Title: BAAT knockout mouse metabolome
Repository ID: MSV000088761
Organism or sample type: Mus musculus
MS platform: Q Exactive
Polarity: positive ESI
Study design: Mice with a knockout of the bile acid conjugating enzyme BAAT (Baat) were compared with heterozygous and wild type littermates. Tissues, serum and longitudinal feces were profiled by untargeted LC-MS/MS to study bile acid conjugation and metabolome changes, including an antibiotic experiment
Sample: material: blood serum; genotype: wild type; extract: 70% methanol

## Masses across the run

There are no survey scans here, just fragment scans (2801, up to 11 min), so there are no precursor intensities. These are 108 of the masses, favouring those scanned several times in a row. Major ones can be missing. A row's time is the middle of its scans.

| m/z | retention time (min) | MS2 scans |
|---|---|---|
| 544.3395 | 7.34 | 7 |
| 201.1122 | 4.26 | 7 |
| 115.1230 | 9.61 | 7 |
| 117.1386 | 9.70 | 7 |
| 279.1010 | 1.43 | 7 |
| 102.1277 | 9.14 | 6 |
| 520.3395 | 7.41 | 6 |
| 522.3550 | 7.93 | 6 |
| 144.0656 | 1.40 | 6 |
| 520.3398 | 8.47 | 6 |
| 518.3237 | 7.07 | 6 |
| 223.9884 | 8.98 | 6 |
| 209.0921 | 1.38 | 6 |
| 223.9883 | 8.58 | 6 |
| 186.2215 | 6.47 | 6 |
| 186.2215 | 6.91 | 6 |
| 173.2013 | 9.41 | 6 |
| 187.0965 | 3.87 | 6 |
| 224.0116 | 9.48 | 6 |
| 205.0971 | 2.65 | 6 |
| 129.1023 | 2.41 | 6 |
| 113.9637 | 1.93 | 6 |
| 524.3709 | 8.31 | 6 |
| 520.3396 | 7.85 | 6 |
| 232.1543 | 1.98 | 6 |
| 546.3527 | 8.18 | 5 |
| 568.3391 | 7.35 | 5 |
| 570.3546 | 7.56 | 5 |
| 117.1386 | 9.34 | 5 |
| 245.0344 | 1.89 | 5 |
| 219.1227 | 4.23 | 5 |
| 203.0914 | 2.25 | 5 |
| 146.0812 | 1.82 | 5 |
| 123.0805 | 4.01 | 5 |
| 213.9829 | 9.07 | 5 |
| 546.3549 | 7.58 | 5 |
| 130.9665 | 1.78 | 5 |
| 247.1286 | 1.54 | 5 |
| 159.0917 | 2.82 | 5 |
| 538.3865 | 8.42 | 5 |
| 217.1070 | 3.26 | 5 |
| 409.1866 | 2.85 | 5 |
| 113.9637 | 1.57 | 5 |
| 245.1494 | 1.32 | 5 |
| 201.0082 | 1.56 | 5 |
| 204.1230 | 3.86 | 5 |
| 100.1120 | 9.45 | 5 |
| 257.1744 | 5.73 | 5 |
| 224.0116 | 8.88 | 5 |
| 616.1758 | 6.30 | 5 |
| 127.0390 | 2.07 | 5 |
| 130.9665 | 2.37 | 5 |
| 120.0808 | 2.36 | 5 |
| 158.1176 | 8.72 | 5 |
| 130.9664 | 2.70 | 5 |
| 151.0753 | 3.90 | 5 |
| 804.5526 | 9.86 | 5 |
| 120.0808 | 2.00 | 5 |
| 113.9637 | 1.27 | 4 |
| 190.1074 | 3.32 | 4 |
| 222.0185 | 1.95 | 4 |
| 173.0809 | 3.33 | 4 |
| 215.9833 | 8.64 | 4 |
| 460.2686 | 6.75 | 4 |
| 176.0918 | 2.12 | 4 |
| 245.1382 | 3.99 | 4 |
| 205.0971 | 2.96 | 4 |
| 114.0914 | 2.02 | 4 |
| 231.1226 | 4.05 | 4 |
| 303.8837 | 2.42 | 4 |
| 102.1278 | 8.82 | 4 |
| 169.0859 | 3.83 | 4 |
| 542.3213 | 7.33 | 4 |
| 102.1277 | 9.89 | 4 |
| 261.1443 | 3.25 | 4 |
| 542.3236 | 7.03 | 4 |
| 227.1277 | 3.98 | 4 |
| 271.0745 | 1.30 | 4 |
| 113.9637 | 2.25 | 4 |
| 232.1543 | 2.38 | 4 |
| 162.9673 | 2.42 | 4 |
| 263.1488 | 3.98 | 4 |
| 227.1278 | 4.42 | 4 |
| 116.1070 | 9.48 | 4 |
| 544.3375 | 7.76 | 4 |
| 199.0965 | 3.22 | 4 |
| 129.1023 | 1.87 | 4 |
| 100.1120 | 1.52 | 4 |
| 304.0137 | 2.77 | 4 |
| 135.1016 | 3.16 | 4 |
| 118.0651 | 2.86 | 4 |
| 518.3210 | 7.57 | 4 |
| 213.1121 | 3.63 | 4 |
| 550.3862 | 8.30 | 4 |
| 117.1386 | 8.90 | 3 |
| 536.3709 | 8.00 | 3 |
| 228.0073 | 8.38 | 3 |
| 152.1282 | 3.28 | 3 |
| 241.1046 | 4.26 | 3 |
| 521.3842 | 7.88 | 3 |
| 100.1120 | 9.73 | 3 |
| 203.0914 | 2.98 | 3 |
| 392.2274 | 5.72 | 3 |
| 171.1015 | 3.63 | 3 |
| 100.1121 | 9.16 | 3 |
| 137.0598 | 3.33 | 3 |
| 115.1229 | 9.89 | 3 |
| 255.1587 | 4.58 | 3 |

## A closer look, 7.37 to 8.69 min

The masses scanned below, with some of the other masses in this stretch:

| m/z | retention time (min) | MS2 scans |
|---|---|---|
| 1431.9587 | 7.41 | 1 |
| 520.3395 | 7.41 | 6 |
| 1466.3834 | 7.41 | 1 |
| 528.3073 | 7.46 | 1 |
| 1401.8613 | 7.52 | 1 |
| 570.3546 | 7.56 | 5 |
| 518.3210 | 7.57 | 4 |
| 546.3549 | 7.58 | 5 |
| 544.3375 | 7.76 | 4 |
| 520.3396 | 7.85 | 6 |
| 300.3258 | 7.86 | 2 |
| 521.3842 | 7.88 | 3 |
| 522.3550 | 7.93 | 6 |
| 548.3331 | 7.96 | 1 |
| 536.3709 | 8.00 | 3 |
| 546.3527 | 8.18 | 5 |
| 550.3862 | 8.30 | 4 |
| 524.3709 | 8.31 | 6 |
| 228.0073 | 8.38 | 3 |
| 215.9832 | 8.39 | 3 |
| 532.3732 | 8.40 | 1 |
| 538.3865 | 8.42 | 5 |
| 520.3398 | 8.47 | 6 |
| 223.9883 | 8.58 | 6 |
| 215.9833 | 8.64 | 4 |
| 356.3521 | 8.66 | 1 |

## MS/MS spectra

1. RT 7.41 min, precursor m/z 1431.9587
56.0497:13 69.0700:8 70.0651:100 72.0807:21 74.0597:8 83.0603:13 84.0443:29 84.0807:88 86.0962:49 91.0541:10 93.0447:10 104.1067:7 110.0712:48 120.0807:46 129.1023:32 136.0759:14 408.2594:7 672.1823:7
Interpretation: By mass alone: 120.0807 C8H10N+, 110.0712 C5H8N3+, 86.0962 C5H12N+, 84.0807 C5H10N+, 70.0651 C4H8N+. Possible markers: 120.0807 (phenylalanine immonium), 110.0712 (histidine immonium), 86.0962 (leucine or isoleucine immonium). No formula scored well. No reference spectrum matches.

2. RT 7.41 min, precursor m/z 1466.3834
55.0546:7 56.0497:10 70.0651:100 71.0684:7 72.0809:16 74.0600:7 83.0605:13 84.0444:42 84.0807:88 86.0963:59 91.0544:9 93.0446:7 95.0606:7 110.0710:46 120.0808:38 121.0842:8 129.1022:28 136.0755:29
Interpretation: By mass alone: 110.0710 C5H8N3+, 86.0963 C5H12N+, 84.0807 C5H10N+, 84.0444 C4H6NO+, 70.0651 C4H8N+. Possible markers: 110.0710 (histidine immonium), 86.0963 (leucine or isoleucine immonium), 84.0807 (lysine or pipecolate immonium). No formula scored well. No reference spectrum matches.

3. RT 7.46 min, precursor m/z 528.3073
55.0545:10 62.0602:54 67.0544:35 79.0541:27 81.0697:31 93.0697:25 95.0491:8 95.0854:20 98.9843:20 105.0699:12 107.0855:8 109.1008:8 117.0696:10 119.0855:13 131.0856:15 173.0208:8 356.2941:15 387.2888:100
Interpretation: The ion is C27H47NO7P+. (p = 1.00) Class: Glycerophospholipids.

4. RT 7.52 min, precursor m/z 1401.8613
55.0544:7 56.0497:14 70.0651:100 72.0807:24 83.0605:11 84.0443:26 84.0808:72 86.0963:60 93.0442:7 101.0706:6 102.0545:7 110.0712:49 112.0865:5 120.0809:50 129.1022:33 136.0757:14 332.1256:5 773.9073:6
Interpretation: By mass alone: 120.0809 C8H10N+, 110.0712 C5H8N3+, 86.0963 C5H12N+, 84.0808 C5H10N+, 70.0651 C4H8N+. Possible markers: 120.0809 (phenylalanine immonium), 110.0712 (histidine immonium), 86.0963 (leucine or isoleucine immonium). No formula scored well. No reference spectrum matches.

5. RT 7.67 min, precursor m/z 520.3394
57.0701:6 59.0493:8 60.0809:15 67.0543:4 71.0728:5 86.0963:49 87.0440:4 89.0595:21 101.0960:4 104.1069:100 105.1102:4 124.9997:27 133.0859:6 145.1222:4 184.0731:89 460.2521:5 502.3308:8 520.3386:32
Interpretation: C26H51NO7P+; most likely C26H50NO7P as [M+H]+. No structure assigned. (p = 0.96) Class: Glycerophospholipids.

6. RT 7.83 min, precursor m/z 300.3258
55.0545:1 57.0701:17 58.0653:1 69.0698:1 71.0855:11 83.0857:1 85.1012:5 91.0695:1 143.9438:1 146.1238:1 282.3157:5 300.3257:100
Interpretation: Fragments: 71.0855 C5H11+, 57.0701 C4H9+. C19H42NO+; most likely C19H41NO as [M+H]+. No structure assigned. (p = 0.97). Class: Organonitrogen compounds.
Structure candidates for C19H41NO [M+H]+, most likely first: 0.16 N-nonadecylhydroxylamine, CCCCCCCCCCCCCCCCCCCNO; 0.84 not listed

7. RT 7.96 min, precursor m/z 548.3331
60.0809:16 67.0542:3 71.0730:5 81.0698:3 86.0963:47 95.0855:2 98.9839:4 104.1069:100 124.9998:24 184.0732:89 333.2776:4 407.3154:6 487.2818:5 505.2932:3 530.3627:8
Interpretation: The ion is C27H51NO8P+. (p = 0.99) Class: Glycerophospholipids.

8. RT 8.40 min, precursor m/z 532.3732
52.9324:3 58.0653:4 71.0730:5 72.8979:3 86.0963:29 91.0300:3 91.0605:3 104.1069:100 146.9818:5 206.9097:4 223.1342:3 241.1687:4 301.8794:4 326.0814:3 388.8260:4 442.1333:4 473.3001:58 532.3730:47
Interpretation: Level 3: C26H56NO6P | [M+Na]+ | LPC O-18:0 or isomer. Class: ether lysophosphatidylcholine.

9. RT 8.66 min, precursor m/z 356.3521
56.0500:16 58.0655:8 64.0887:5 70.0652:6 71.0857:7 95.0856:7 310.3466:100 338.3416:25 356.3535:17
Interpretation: Fragment formulas: 338.3416 C22H44NO+, 310.3466 C21H44N+, 58.0655 C3H8N+, 56.0500 C3H6N+. C22H46NO2+; most likely C22H45NO2 as [M+H]+. No structure assigned. (p = 0.98).
Structure candidates for C22H45NO2 [M+H]+, most likely first: 0.24 2-aminodocosanoic acid, CCCCCCCCCCCCCCCCCCCCC(N)C(=O)O; 0.76 not listed

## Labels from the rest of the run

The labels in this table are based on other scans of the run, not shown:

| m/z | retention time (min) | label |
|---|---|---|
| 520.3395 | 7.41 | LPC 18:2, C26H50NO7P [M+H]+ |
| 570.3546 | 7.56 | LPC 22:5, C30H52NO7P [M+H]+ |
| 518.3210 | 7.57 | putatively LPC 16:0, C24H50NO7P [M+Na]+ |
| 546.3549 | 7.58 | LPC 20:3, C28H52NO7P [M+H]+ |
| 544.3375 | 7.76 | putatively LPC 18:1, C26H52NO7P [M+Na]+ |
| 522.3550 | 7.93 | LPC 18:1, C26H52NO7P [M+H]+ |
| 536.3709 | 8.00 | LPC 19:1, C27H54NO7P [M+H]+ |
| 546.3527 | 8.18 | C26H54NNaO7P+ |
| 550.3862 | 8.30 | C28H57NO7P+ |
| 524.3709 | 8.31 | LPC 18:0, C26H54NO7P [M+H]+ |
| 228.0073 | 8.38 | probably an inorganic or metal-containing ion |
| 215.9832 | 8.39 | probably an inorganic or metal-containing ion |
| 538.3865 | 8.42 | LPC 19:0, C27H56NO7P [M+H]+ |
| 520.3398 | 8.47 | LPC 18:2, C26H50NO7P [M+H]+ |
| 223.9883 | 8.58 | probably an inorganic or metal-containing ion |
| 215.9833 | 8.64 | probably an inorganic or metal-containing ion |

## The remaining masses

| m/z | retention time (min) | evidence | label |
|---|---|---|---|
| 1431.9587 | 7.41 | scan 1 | unknown |
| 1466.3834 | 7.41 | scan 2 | unknown |
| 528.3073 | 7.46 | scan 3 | C27H47NO7P+ |
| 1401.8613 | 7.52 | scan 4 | unknown |
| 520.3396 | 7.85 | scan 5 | probably C26H50NO7P [M+H]+ |
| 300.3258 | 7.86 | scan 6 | probably C19H41NO [M+H]+ |
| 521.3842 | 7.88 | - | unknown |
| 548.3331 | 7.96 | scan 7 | C27H51NO8P+ |
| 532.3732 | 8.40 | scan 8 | tentatively LPC O-18:0 or an isomer, C26H56NO6P [M+Na]+ |
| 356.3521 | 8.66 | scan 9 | probably C22H45NO2 [M+H]+ |